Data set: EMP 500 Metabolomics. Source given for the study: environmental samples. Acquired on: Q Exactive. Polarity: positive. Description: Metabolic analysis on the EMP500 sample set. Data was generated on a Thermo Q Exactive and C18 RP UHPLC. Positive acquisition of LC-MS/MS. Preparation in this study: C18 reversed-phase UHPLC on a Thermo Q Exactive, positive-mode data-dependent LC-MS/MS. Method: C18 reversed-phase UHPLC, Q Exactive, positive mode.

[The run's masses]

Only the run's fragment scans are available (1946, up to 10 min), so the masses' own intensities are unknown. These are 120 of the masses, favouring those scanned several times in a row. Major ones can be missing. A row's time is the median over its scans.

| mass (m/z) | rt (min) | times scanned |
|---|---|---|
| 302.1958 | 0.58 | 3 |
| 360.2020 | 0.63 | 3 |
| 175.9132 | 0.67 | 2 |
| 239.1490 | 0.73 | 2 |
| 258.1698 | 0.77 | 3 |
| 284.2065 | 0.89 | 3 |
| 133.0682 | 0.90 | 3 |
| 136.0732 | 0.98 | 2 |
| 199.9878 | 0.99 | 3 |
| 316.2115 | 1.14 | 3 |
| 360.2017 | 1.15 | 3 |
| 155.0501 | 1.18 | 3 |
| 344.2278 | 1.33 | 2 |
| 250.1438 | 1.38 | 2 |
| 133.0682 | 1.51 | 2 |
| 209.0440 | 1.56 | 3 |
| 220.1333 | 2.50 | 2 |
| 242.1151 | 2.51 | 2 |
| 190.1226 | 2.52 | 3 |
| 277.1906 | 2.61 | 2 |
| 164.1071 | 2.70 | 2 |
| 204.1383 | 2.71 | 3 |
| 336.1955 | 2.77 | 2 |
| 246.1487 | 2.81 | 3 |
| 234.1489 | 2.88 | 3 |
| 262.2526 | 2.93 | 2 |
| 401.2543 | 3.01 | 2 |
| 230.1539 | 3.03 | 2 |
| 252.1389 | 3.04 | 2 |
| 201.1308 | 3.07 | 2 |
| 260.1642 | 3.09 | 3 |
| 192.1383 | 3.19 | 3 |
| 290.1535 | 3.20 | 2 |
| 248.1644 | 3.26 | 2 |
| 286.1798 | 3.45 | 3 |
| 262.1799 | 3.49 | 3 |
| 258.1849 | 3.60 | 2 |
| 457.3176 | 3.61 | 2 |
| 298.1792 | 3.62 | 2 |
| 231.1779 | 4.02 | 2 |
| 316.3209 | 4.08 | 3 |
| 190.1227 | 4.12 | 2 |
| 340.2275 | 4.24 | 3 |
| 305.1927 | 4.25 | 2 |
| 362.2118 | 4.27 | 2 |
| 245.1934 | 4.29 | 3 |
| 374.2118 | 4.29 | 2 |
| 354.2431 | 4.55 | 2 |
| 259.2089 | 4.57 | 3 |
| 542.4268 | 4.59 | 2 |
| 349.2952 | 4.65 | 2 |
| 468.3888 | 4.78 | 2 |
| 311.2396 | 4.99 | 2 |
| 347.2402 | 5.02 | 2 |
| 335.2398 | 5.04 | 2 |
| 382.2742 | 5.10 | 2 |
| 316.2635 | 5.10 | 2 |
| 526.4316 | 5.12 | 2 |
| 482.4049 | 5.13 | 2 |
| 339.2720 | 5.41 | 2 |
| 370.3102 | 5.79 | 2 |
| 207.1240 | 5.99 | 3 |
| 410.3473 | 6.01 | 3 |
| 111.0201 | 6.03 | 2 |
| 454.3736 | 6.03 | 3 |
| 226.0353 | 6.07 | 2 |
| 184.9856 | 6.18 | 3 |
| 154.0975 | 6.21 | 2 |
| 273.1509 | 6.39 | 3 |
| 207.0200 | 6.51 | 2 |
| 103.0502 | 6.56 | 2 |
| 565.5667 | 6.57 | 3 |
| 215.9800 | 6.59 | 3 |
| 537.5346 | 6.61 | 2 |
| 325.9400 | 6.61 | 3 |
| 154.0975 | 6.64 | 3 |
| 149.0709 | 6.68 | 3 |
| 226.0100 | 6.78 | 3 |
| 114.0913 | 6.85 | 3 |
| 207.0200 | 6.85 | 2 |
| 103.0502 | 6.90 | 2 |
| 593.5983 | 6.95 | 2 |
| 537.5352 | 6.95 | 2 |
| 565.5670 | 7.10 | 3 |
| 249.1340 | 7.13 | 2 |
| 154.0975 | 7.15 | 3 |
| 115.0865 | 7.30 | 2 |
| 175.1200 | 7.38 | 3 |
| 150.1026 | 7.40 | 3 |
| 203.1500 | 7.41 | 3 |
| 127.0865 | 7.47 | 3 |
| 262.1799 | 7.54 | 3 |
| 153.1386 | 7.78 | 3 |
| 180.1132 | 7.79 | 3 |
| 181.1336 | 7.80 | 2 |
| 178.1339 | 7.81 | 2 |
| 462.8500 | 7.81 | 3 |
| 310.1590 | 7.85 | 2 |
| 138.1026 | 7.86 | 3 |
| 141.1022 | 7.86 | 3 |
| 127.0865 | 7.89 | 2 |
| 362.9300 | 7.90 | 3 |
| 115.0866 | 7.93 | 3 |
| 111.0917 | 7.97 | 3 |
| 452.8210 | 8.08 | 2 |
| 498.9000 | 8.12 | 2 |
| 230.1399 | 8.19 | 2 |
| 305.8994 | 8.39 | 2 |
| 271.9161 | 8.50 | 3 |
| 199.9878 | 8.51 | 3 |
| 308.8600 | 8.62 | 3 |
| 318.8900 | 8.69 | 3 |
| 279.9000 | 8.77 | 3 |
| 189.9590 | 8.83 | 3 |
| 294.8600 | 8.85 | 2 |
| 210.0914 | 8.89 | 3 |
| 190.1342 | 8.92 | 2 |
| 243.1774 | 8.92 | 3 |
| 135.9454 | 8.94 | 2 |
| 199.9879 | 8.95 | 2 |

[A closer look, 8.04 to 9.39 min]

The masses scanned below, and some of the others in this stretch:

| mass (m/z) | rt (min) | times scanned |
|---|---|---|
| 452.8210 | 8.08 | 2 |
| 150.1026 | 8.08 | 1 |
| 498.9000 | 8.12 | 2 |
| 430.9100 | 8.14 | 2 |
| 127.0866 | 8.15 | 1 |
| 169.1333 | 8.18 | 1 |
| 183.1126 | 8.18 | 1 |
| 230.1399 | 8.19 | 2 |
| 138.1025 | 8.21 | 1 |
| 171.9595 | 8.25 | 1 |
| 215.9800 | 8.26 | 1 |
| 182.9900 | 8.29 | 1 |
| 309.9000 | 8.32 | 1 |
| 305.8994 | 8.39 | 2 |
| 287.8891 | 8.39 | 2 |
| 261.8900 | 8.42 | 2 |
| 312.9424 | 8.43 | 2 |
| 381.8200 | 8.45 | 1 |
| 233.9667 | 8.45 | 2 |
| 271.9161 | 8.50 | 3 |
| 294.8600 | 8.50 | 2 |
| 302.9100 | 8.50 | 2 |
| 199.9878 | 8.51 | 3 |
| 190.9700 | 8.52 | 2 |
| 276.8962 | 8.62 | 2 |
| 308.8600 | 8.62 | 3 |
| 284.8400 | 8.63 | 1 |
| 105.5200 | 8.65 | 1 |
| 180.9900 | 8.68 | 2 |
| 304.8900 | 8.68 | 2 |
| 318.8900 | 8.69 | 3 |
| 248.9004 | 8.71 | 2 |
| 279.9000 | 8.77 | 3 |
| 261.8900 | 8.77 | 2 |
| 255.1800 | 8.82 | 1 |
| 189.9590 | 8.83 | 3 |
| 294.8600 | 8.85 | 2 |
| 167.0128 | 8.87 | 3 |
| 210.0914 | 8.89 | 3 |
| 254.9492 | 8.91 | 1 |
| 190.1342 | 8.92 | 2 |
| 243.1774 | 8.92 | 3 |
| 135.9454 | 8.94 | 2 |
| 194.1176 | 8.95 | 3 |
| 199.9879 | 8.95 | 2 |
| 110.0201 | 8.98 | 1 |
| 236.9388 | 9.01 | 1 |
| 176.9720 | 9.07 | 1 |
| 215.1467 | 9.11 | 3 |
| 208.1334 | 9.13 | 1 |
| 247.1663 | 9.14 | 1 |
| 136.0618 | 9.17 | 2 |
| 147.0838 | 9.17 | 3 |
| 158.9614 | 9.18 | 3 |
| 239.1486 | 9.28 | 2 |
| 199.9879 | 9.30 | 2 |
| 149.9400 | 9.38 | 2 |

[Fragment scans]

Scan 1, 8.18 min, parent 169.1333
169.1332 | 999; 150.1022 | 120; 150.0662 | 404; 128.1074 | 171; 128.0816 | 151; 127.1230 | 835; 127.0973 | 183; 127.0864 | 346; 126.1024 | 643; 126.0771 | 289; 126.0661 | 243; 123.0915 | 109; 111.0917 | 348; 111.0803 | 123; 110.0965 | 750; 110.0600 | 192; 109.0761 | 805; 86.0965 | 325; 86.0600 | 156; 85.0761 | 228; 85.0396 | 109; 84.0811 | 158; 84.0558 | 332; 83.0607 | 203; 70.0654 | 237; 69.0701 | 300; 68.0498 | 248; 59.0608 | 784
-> Ion C9H17N2O+, likely [M+H]+ of C9H16N2O; structure open. Estimated probability 0.82.
Assigned peaks:
  169.1332 precursor
  128.1074 C7H14NO+
  127.1230 C7H15N2+
  127.0864 C6H11N2O+
  123.0915 C7H11N2+
  111.0917 C6H11N2+
  111.0803 C7H11O+
  110.0965 C7H12N+
  110.0600 C6H8NO+
  109.0761 C6H9N2+
  86.0965 C5H12N+
  86.0600 C4H8NO+
  85.0761 C4H9N2+
  85.0396 C3H5N2O+
  84.0811 C5H10N+
  83.0607 C4H7N2+
  70.0654 C4H8N+
  69.0701 C5H9+
  68.0498 C4H6N+
  59.0608 C2H7N2+

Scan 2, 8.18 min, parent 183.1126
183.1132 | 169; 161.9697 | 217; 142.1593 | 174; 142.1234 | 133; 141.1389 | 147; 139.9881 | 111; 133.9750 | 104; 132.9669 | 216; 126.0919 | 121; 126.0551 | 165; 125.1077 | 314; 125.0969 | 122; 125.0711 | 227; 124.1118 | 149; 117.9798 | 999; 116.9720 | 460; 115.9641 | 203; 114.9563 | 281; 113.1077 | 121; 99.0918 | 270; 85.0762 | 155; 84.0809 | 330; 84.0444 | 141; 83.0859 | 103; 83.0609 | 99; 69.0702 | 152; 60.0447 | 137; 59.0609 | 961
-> Ion C9H15N2O2+, likely [M+H]+ of C9H14N2O2; structure open. This scan alone may not settle the call. Estimated probability 0.77.
Assigned peaks:
  183.1132 precursor
  126.0919 C7H12NO+
  126.0551 C6H8NO2+
  125.1077 C7H13N2+
  125.0969 C8H13O+
  125.0711 C6H9N2O+
  124.1118 C8H14N+
  113.1077 C6H13N2+
  99.0918 C5H11N2+
  85.0762 C4H9N2+
  84.0809 C5H10N+
  84.0444 C4H6NO+
  83.0859 C6H11+
  83.0609 C4H7N2+
  69.0702 C5H9+
  60.0447 C2H6NO+
  59.0609 C2H7N2+

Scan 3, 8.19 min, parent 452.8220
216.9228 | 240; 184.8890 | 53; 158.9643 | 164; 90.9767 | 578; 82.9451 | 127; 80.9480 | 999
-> Likely inorganic or metal-containing ion. Estimated probability 0.80.

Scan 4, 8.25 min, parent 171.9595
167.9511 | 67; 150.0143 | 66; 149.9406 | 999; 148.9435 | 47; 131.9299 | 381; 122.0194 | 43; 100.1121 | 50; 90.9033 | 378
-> Likely inorganic or metal-containing ion. Estimated probability 0.80.

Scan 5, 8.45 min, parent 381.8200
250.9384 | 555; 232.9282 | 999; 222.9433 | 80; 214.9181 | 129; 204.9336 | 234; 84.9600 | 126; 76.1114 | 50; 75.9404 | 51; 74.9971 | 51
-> Likely inorganic or metal-containing ion. Estimated probability 0.65.

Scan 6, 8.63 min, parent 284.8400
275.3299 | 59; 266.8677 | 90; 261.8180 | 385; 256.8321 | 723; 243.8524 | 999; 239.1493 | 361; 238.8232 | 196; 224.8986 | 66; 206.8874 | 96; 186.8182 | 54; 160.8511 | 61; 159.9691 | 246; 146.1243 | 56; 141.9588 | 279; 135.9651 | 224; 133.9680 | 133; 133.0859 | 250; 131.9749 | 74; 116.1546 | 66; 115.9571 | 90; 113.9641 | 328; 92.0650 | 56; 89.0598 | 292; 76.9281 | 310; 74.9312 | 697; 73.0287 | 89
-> Likely inorganic or metal-containing ion. Estimated probability 0.80.

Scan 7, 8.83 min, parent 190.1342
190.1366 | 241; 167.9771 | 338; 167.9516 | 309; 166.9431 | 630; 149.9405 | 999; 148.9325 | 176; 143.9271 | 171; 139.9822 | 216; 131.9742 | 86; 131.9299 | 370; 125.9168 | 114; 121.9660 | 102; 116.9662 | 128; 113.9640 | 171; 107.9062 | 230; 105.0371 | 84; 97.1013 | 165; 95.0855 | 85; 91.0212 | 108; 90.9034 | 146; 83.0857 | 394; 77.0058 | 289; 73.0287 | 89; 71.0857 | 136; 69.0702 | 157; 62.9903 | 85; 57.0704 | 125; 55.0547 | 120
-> Tentative composition C10H21OS+. The selected precursor is its M+1 isotope peak.

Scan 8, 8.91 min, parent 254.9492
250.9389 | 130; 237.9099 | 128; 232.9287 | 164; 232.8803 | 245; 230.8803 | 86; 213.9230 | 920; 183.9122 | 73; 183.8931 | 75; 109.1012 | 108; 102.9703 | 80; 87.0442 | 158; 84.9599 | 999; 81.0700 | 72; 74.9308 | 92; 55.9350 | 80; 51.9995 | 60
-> Likely inorganic or metal-containing ion. This scan alone may not settle the call. Estimated probability 0.78.

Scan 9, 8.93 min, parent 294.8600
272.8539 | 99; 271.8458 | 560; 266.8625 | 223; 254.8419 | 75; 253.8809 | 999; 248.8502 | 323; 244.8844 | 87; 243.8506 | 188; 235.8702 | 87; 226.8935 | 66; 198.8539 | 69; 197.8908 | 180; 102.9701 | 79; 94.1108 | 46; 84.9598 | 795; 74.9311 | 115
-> Likely inorganic or metal-containing ion. Estimated probability 0.80.

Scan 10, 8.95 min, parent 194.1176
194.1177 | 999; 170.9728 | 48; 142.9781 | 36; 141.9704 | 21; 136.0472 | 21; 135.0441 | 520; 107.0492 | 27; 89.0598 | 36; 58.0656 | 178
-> [M]+ of C11H16NO2; a weak lead is (4-carboxyphenyl)methyl-trimethylazanium, C[N+](C)(C)Cc1ccc(C(=O)O)cc1 or something close to it. Estimated probability 0.52.
Assigned peaks:
  194.1177 precursor
  135.0441 C8H7O2+
  107.0492 C7H7O+
  58.0656 C3H8N+
Candidates for C11H16NO2 [M]+, with the chance of each:
  (4-carboxyphenyl)methyl-trimethylazanium, C[N+](C)(C)Cc1ccc(C(=O)O)cc1 34%
  (3-carboxyphenyl)methyl-trimethylazanium, C[N+](C)(C)Cc1cccc(C(=O)O)c1 6%
  not listed 60%

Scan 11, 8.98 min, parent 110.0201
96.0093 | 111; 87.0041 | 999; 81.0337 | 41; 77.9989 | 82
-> Likely inorganic or metal-containing ion. This scan alone may not settle the call. Estimated probability 0.90.

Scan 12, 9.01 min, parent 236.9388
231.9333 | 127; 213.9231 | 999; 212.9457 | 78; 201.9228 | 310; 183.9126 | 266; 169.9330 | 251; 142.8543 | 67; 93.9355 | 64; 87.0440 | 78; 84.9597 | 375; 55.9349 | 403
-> Likely inorganic or metal-containing ion. Estimated probability 0.80.

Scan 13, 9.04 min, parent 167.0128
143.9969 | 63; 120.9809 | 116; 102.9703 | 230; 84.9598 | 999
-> Likely inorganic or metal-containing ion. Estimated probability 0.80.

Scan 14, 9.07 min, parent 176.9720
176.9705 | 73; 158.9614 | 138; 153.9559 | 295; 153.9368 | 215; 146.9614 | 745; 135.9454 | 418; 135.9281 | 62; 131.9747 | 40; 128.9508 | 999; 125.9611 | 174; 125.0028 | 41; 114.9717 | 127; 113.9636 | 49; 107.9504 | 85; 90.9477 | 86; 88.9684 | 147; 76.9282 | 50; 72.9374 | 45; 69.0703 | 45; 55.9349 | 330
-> Likely inorganic or metal-containing ion. Estimated probability 0.80.

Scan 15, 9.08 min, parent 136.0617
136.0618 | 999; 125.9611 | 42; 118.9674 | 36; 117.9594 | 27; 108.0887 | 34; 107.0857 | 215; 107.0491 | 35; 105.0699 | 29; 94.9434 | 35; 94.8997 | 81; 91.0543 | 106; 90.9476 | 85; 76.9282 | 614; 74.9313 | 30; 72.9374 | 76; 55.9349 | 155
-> Likely inorganic or metal-containing ion. This scan alone may not settle the call. Estimated probability 0.78.

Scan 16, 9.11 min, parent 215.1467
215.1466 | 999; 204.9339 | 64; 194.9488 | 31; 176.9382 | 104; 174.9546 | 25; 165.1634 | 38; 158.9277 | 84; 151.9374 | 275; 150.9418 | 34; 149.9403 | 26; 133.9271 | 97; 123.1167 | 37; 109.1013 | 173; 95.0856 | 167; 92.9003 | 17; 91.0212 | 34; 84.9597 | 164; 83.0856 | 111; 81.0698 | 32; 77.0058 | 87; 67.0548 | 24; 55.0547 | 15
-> Tentative composition C12H23OS+. The call may need more than this one scan.

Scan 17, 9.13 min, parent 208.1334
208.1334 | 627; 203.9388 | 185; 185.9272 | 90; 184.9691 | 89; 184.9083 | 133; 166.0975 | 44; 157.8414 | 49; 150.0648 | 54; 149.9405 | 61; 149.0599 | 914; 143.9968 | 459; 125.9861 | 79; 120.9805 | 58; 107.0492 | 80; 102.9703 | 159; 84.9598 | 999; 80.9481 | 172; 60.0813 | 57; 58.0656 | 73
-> Tentative composition C12H18NO2+. Much of the strong signal is not assigned to this ion.

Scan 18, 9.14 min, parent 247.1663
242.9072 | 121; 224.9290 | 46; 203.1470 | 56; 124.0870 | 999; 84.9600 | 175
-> Tentative composition C12H19N6+. Estimated probability 0.68.
Assigned peaks:
  124.0870 C6H10N3+

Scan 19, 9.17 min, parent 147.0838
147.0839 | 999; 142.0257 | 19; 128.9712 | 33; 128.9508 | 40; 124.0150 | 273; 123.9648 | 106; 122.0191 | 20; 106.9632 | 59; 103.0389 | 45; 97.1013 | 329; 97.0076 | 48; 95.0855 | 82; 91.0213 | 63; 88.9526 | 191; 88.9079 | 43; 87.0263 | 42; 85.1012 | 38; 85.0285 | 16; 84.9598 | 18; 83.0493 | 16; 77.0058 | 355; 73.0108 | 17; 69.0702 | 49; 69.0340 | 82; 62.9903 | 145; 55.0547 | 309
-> Ion C7H15OS+, likely [M+H]+ of C7H14OS; structure open. Estimated probability 0.82.
Assigned peaks:
  147.0839 precursor
  97.1013 C7H13+
  95.0855 C7H11+
  91.0213 C3H7OS+
  87.0263 C4H7S+
  85.1012 C6H13+
  83.0493 C5H7O+
  77.0058 C2H5OS+
  73.0108 C3H5S+
  69.0702 C5H9+
  69.0340 C4H5O+
  62.9903 CH3OS+
  55.0547 C4H7+

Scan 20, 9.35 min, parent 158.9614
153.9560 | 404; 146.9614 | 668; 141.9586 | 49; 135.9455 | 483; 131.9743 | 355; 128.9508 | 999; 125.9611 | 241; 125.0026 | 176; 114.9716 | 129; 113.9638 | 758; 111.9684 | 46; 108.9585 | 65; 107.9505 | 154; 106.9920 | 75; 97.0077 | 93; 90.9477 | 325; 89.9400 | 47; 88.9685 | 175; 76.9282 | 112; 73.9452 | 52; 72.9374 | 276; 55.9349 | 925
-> Likely salt cluster ion. Estimated probability 0.80.

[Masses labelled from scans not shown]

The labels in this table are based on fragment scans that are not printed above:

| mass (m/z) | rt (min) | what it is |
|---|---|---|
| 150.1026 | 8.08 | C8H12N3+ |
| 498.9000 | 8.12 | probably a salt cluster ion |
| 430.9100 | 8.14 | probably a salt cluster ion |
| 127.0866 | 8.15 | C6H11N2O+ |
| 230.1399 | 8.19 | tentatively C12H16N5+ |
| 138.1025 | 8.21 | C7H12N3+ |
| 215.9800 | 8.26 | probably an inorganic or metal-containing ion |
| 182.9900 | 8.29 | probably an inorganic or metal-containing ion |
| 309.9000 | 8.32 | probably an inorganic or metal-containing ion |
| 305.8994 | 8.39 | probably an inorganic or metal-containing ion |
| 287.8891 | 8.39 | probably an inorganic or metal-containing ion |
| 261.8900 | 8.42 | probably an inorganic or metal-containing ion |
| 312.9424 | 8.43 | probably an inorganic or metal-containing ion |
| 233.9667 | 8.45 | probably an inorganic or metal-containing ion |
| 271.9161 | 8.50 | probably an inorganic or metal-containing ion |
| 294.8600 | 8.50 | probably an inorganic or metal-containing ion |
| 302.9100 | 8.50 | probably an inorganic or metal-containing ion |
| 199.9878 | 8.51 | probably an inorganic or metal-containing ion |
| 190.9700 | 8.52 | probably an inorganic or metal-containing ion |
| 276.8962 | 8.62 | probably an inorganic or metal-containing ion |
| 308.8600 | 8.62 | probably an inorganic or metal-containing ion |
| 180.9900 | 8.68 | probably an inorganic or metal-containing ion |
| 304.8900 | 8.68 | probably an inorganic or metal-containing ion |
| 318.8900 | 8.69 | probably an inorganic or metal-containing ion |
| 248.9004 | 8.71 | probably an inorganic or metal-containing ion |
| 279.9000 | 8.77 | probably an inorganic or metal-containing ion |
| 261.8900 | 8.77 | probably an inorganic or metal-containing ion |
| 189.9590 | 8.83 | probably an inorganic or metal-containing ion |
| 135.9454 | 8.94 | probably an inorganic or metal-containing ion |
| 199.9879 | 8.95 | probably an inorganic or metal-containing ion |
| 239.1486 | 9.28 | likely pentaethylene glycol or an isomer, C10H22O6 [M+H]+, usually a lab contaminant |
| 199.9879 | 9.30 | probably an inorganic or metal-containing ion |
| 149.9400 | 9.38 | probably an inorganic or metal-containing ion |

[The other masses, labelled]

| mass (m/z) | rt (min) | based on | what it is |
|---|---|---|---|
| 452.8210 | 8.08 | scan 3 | probably an inorganic or metal-containing ion |
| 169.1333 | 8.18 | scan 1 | probably C9H16N2O [M+H]+ |
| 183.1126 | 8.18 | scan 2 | probably C9H14N2O2 [M+H]+ |
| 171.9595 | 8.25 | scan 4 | probably an inorganic or metal-containing ion |
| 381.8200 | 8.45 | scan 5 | probably an inorganic or metal-containing ion |
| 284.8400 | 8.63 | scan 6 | probably an inorganic or metal-containing ion |
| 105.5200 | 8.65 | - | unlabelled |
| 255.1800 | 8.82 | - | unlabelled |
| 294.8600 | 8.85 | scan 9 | probably an inorganic or metal-containing ion |
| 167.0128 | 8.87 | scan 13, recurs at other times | probably an inorganic or metal-containing ion (perhaps background, or a peak's tail) |
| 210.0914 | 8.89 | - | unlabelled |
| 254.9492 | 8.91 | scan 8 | probably an inorganic or metal-containing ion |
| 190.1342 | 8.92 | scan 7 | perhaps an isotope peak of C10H21OS+ |
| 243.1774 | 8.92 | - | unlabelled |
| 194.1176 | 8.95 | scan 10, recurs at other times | tentatively (4-carboxyphenyl)methyl-trimethylazanium or an isomer, C11H16NO2 [M]+, usually a lab contaminant (perhaps background, or a peak's tail) |
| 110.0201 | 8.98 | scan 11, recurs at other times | probably an inorganic or metal-containing ion (perhaps background, or a peak's tail) |
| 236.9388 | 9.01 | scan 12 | probably an inorganic or metal-containing ion |
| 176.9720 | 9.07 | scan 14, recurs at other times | probably an inorganic or metal-containing ion (perhaps background, or a peak's tail) |
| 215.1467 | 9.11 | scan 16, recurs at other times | tentatively C12H23OS+ (perhaps background, or a peak's tail) |
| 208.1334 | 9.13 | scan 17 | tentatively C12H18NO2+ (the spectrum may be mixed) |
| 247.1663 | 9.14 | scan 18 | tentatively C12H19N6+ |
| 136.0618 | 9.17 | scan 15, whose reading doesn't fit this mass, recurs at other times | unlabelled (perhaps background, or a peak's tail) |
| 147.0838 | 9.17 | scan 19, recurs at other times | probably C7H14OS [M+H]+ (perhaps background, or a peak's tail) |
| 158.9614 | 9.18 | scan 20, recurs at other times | probably a salt cluster ion (perhaps background, or a peak's tail) |